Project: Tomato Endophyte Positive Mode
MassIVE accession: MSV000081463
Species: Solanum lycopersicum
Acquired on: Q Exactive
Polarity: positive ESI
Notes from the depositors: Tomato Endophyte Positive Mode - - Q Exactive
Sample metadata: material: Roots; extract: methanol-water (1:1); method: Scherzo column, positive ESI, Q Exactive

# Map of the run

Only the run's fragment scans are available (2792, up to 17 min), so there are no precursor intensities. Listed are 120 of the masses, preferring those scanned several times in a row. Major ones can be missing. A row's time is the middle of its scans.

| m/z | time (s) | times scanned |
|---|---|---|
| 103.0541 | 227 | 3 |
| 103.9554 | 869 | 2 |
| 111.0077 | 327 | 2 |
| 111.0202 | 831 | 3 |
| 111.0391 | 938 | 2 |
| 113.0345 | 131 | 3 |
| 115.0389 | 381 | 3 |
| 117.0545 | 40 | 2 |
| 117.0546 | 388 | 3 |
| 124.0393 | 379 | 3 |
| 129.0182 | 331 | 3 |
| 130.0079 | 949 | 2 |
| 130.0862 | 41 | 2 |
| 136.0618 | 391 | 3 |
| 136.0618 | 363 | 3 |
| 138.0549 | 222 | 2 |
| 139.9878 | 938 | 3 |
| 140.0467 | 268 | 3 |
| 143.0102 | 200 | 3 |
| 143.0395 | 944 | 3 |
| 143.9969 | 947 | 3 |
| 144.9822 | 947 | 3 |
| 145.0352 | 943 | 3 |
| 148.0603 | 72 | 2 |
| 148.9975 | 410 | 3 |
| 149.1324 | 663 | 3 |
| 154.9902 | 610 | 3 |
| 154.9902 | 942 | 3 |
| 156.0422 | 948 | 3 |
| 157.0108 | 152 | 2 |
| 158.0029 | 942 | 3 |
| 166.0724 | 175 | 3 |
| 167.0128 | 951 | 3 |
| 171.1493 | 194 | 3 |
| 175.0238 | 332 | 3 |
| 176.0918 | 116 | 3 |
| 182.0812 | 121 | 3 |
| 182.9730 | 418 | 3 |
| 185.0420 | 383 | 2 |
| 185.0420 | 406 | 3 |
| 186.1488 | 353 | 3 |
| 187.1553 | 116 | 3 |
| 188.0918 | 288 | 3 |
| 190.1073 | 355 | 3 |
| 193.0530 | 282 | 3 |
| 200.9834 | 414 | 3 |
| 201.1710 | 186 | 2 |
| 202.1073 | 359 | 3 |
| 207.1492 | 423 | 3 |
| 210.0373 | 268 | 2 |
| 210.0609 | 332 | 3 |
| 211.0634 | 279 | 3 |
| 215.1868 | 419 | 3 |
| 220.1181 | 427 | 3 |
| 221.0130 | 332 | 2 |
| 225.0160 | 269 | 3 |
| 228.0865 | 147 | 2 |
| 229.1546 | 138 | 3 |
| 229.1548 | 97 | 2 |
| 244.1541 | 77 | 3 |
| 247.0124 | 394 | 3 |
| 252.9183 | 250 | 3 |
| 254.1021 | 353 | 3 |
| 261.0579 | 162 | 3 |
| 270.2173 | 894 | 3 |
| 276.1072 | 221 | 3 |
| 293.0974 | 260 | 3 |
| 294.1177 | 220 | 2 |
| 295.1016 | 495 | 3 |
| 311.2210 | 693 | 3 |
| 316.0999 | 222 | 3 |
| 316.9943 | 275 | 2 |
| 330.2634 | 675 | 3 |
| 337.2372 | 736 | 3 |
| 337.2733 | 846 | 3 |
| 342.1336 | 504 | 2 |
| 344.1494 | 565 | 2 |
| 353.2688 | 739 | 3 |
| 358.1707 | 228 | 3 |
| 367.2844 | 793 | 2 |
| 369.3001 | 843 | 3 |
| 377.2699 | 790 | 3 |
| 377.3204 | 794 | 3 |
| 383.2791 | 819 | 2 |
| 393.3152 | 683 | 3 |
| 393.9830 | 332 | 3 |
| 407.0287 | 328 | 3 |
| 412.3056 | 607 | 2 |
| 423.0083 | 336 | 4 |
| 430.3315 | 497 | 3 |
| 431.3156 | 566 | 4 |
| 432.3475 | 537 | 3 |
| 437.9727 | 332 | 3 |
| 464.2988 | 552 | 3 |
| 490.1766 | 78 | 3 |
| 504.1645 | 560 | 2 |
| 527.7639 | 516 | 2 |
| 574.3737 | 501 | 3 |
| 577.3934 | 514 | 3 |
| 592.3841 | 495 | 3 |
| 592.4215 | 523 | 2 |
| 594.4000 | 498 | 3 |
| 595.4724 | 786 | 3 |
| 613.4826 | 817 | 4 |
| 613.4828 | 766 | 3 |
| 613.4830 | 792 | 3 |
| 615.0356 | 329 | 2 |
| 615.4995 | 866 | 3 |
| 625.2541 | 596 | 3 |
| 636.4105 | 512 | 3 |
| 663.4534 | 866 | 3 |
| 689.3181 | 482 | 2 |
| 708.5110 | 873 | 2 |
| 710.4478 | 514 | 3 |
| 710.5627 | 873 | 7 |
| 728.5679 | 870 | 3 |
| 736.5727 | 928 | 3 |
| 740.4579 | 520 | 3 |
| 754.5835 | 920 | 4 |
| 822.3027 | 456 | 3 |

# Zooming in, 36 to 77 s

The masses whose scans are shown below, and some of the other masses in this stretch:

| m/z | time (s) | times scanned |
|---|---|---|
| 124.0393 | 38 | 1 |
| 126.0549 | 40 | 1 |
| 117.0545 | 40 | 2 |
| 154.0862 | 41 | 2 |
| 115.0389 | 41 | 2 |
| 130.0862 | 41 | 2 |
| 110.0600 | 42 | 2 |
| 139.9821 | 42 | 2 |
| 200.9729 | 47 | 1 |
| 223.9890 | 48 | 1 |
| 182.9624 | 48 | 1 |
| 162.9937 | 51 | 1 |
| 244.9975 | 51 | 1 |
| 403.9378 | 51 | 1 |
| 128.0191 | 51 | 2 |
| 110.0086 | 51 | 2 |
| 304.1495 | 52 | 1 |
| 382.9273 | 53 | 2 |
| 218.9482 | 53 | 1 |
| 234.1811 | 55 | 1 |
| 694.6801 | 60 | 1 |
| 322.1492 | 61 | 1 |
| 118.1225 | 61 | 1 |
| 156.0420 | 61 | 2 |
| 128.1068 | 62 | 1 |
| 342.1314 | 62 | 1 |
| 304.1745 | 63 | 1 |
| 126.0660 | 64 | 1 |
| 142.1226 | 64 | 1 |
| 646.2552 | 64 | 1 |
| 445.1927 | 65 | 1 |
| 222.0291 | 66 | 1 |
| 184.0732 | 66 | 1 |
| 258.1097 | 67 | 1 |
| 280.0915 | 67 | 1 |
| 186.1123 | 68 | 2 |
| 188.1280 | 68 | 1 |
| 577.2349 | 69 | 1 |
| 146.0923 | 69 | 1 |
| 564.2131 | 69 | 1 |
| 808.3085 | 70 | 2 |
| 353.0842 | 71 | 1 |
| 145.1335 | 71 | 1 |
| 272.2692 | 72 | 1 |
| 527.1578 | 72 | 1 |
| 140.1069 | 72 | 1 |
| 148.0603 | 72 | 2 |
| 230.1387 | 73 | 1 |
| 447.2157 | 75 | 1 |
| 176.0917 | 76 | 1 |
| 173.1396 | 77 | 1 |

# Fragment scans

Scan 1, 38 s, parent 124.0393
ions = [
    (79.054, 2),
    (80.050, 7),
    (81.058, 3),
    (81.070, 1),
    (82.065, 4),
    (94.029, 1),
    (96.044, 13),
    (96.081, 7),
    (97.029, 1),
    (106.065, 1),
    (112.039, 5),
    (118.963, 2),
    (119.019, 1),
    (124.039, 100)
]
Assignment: Ion formula C6H6NO2+; adduct and structure open. May be an in-source fragment.
Peak formulas, by exact mass:
124.039 C6H6NO2+ precursor
97.029 C5H5O2+ loss of HCN
96.044 C5H6NO+ loss of CO
80.050 C5H6N+ loss of CO2

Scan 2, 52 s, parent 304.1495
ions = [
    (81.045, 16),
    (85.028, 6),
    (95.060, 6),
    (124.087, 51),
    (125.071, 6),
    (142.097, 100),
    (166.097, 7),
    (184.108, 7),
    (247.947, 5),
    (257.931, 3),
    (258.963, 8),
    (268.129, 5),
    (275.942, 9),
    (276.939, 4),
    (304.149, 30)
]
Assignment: Likely formula C12H21N3O6 ([M+H]+, ion C12H22N3O6+).
Peak formulas, by exact mass:
304.149 C12H22N3O6+ precursor
268.129 C12H18N3O4+ loss of 2 H2O
184.108 C8H14N3O2+
166.097 C8H12N3O+
142.097 C6H12N3O+
125.071 C6H9N2O+
124.087 C6H10N3+
95.060 C5H7N2+
85.028 C4H5O2+
81.045 C4H5N2+
Structure candidates for C12H21N3O6 [M+H]+, most likely first:
NC(COC1OC(CO)C(O)C(O)C1O)Cc1c[nH]cn1 (in silico) 16%
something else 84%

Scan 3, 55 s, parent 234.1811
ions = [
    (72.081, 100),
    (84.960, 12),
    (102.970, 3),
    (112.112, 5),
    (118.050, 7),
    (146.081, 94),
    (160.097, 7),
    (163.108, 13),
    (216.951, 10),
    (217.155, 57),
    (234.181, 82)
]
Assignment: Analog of 3-hydroxybutyroyl spermidine (CC(O)CC(=O)NCCCCNCCCN); mass difference +1.9793, +O -CH2. (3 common, 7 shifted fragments) Likely C10H23N3O3, observed as [M+H]+. The formula is firmer than the structure.
Peak formulas, by exact mass:
234.181 C10H24N3O3+ precursor
217.155 C10H21N2O3+ loss of NH3
163.108 C6H15N2O3+ loss of C4H9N
160.097 C7H14NO3+ loss of C3H10N2
146.081 C6H12NO3+ loss of C4H12N2
118.050 C4H8NO3+
112.112 C7H14N+
72.081 C4H10N+

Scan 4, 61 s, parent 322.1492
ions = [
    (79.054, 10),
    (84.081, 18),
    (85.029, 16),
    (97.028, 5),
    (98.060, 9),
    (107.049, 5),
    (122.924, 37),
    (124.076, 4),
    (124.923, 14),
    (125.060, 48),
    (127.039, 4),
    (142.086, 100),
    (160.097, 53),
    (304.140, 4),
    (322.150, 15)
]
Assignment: Likely formula C13H23NO8 ([M+H]+, ion C13H24NO8+).
Peak formulas, by exact mass:
322.150 C13H24NO8+ precursor
160.097 C7H14NO3+
142.086 C7H12NO2+
127.039 C6H7O3+
125.060 C7H9O2+
107.049 C7H7O+
98.060 C5H8NO+
97.028 C5H5O2+
85.029 C4H5O2+
84.081 C5H10N+
79.054 C6H7+

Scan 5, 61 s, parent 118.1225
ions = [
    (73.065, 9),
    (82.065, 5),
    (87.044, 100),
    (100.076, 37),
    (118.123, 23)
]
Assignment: Ion formula C6H16NO+; adduct and structure open. Much of the strong signal is not assigned to this ion.

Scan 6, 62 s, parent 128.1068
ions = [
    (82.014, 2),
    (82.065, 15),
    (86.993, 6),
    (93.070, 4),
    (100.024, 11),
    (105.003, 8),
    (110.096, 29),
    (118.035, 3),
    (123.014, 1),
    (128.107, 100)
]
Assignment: Ion formula C7H14NO+; adduct and structure open.
Peak formulas, by exact mass:
128.107 C7H14NO+ precursor
110.096 C7H12N+ loss of H2O
93.070 C7H9+ loss of H2O + NH3
82.065 C5H8N+ loss of C2H6O

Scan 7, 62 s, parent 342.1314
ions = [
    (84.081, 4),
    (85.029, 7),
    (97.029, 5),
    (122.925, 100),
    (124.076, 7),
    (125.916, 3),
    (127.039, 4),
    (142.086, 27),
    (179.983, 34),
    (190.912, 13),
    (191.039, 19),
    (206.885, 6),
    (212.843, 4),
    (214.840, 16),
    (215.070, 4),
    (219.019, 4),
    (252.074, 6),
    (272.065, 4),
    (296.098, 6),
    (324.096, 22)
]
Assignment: By mass alone: 142.086 C7H12NO2+, 124.076 C7H10NO+, 85.029 C4H5O2+.

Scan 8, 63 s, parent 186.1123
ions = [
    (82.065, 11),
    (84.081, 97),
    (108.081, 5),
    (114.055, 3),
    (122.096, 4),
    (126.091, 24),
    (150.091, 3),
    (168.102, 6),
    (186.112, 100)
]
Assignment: Ion formula C9H16NO3+; adduct and structure open.
Peak formulas, by exact mass:
186.112 C9H16NO3+ precursor
168.102 C9H14NO2+ loss of H2O
126.091 C7H12NO+ loss of C2H4O2
122.096 C8H12N+ loss of CH2O2 + H2O
108.081 C7H10N+ loss of C2H6O3
84.081 C5H10N+
82.065 C5H8N+

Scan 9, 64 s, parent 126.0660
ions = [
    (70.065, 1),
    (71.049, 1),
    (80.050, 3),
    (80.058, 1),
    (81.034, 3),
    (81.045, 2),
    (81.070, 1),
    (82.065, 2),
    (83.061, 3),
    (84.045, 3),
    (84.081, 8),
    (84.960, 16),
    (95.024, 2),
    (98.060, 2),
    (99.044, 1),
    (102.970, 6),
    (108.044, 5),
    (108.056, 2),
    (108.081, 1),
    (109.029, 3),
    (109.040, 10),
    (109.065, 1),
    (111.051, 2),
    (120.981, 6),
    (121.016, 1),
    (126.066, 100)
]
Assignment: Likely formula C5H7N3O ([M+H]+, ion C5H8N3O+).

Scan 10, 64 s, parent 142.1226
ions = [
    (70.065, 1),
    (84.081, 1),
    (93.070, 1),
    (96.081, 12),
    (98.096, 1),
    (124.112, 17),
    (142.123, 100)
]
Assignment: Neutral formula C8H15NO ([M+H]+); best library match Tropine, SMILES CN1C2CCC1CC(O)C2.
Peak formulas, by exact mass:
142.123 C8H16NO+ precursor
124.112 C8H14N+ loss of H2O
98.096 C6H12N+ loss of C2H4O
96.081 C6H10N+ loss of C2H6O
93.070 C7H9+
70.065 C4H8N+ pyrrolinium (proline/pyrrolidine immonium)

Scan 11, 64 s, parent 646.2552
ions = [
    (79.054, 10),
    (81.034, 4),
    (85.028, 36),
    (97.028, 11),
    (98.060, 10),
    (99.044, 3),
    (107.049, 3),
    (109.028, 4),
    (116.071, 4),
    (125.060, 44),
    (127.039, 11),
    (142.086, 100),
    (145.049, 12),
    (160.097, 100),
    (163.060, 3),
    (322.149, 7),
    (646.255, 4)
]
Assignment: Ion formula C25H44NO18+; adduct and structure open.
Peak formulas, by exact mass:
646.255 C25H44NO18+ precursor
322.149 C13H24NO8+
160.097 C7H14NO3+
145.049 C6H9O4+
142.086 C7H12NO2+
127.039 C6H7O3+
125.060 C7H9O2+
98.060 C5H8NO+
97.028 C5H5O2+
85.028 C4H5O2+
79.054 C6H7+

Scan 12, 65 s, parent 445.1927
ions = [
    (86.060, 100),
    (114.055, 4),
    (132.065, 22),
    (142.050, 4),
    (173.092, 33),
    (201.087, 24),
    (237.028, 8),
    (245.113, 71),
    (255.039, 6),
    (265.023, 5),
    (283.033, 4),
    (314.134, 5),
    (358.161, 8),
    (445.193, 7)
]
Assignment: Tentatively NC(CO)C(=O)N1CC(O)CC1C(=O)N1CC(O)CC1C(=O)N1CC(O)CC1C(=O)O or a related isomer (C18H28N4O9, [M+H]+).
Peak formulas, by exact mass:
445.193 C18H29N4O9+ precursor
358.161 C15H24N3O7+ loss of C3H5NO2
314.134 C13H20N3O6+
245.113 C10H17N2O5+
201.087 C8H13N2O4+
173.092 C7H13N2O3+
132.065 C5H10NO3+
114.055 C5H8NO2+
86.060 C4H8NO+

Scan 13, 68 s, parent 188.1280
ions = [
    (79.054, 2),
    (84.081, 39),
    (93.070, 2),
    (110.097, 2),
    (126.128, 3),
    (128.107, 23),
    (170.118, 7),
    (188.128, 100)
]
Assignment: Likely formula C9H17NO3 ([M+H]+, ion C9H18NO3+).
Peak formulas, by exact mass:
188.128 C9H18NO3+ precursor
170.118 C9H16NO2+ loss of H2O
128.107 C7H14NO+ loss of C2H4O2
126.128 C8H16N+ loss of CH2O3
110.097 C7H12N+ loss of C2H6O3
93.070 C7H9+
84.081 C5H10N+
79.054 C6H7+
Structure candidates for C9H17NO3 [M+H]+, most likely first:
3-hydroxy-4-(1-methylpyrrolidin-2-yl)butanoic acid, CN1CCCC1CC(O)CC(=O)O (in silico) 16%
something else 84%

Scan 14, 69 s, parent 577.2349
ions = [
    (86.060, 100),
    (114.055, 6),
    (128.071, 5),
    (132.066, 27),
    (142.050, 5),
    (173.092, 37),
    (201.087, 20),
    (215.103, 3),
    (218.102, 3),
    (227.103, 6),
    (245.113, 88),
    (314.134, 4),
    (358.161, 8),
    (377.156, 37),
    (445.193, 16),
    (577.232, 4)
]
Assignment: Mass differences fit C5H8O4 to 445.193. Formula candidates: C32H34FN2O7+, score 0.84; C23H37N4O13+, score 0.15. If right, neutral C32H33FN2O7, [M+H]+. If C32H34FN2O7+: assigned ions: 377.156 C24H22FO3+, 358.161 C24H21FNO+, 245.113 C10H17N2O5+, 227.103 C10H15N2O4+, 201.087 C8H13N2O4+, 173.092 C7H13N2O3+, 142.050 C6H8NO3+, 132.066 C5H10NO3+, 128.071 C6H10NO2+, 114.055 C5H8NO2+, 86.060 C4H8NO+.

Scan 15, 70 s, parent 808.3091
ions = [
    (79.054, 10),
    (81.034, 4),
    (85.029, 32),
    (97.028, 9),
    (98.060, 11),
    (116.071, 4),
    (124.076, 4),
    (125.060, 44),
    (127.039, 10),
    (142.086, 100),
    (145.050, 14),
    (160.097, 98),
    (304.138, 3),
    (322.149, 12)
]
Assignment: Best ion formula, uncertain: C31H54NO23+.
Peak formulas, by exact mass:
322.149 C13H24NO8+
160.097 C7H14NO3+
145.050 C6H9O4+
127.039 C6H7O3+
125.060 C7H9O2+
97.028 C5H5O2+
85.029 C4H5O2+
79.054 C6H7+

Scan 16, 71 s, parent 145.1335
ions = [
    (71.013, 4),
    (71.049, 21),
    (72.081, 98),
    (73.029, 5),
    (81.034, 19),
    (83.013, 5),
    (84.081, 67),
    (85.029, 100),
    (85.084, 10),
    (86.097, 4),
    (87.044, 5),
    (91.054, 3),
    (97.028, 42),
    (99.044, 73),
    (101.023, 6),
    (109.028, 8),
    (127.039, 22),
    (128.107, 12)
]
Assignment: Likely formula C7H16N2O ([M+H]+, ion C7H17N2O+). Much of the strong signal is not assigned to this ion.

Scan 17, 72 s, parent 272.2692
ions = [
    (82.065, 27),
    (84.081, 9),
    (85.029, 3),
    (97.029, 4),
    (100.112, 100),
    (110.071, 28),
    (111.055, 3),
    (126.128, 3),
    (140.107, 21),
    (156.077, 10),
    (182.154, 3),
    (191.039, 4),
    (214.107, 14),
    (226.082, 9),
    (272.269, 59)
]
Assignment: By mass alone: 100.112 C6H14N+, 84.081 C5H10N+. Formula candidates: C15H34N3O+, score 0.25.

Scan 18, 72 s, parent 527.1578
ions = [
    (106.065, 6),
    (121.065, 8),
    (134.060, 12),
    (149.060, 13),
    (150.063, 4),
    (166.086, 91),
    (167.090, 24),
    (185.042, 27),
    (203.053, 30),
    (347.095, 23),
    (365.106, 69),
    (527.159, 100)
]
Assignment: Likely formula C18H32O16 ([M+Na]+, ion C18H32NaO16+).
Peak formulas, by exact mass:
527.159 C18H32NaO16+ precursor
365.106 C12H22NaO11+
347.095 C12H20NaO10+
203.053 C6H12NaO6+
185.042 C6H10NaO5+
149.060 C9H9O2+
121.065 C8H9O+

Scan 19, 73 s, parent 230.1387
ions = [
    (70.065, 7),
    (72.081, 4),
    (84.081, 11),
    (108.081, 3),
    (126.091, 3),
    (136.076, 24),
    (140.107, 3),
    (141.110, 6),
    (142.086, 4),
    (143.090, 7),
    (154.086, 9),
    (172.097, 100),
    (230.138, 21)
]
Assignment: Likely formula C11H19NO4 ([M+H]+, ion C11H20NO4+).
Peak formulas, by exact mass:
230.138 C11H20NO4+ precursor
172.097 C8H14NO3+ loss of C3H6O
154.086 C8H12NO2+ loss of C3H8O2
142.086 C7H12NO2+ loss of C4H8O2
136.076 C8H10NO+
84.081 C5H10N+
70.065 C4H8N+

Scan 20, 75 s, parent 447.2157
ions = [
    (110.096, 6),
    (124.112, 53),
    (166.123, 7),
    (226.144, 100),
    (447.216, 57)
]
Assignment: Formula candidates: C20H35N2O7S+, score 0.70. If right, neutral C20H34N2O7S, [M+H]+. If C20H35N2O7S+: fragment formulas: 226.144 C12H20NO3+, 166.123 C10H16NO+, 124.112 C8H14N+, 110.096 C7H12N+.

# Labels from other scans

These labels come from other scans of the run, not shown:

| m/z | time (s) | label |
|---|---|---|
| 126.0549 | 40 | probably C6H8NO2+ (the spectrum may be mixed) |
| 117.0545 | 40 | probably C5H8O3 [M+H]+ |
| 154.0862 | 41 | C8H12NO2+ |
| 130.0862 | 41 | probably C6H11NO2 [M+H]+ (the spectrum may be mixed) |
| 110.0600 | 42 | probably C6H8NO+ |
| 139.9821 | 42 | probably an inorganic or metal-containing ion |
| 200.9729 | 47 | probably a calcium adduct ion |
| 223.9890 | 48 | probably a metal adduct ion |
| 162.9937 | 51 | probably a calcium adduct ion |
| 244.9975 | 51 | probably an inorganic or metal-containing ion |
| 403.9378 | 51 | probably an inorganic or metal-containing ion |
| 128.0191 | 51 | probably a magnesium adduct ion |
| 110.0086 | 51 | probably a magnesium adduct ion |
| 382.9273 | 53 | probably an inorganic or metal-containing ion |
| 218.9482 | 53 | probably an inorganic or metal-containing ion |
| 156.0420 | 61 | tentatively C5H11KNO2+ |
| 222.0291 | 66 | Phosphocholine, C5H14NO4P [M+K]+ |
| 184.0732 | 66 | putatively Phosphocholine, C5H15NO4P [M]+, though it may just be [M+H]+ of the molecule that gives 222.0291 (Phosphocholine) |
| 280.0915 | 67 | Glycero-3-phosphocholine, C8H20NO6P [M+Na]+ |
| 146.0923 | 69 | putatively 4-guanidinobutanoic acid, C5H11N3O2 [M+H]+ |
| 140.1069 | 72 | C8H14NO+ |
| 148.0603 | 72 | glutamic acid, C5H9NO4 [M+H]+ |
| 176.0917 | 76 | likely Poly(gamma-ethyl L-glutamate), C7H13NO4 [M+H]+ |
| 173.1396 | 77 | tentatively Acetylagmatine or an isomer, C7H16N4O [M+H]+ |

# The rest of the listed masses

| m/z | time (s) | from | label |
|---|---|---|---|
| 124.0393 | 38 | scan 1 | probably C6H6NO2+ |
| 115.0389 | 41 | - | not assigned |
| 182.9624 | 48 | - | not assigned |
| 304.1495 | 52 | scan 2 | probably C12H21N3O6 [M+H]+ |
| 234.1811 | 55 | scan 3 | probably C10H23N3O3 [M+H]+ |
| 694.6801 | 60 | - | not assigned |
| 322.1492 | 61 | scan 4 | probably C13H23NO8 [M+H]+ |
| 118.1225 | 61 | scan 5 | probably C6H16NO+ (the spectrum may be mixed) |
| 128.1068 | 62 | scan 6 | C7H14NO+ |
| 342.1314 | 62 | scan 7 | not assigned |
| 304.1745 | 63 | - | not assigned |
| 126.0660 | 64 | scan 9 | probably C5H7N3O [M+H]+ |
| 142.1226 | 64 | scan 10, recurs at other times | putatively Tropine, C8H15NO [M+H]+ (perhaps background, or a peak's tail) |
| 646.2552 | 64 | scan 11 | C25H44NO18+ |
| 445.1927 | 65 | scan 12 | tentatively NC(CO)C(=O)N1CC(O)CC1C(=O)N1CC(O)CC1C(=O)N1CC(O)CC1C(=O)O or an isomer, C18H28N4O9 [M+H]+ |
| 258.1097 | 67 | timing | probably [M+H]+ of the molecule that gives 280.0915 (Glycero-3-phosphocholine) |
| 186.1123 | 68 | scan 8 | C9H16NO3+ |
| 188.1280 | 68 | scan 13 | probably C9H17NO3 [M+H]+ |
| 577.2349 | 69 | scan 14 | not assigned |
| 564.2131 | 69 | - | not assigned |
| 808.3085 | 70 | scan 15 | tentatively C31H54NO23+ |
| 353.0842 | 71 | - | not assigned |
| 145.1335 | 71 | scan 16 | probably C7H16N2O [M+H]+ (the spectrum may be mixed) |
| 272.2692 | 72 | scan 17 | not assigned |
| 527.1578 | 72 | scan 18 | probably C18H32O16 [M+Na]+ |
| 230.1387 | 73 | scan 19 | probably C11H19NO4 [M+H]+ |
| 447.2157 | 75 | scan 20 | not assigned |

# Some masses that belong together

- At 67 s, 2 masses probably come from one molecule, Glycero-3-phosphocholine (C8H20NO6P): 280.0915 [M+Na]+ and 258.1097 [M+H]+.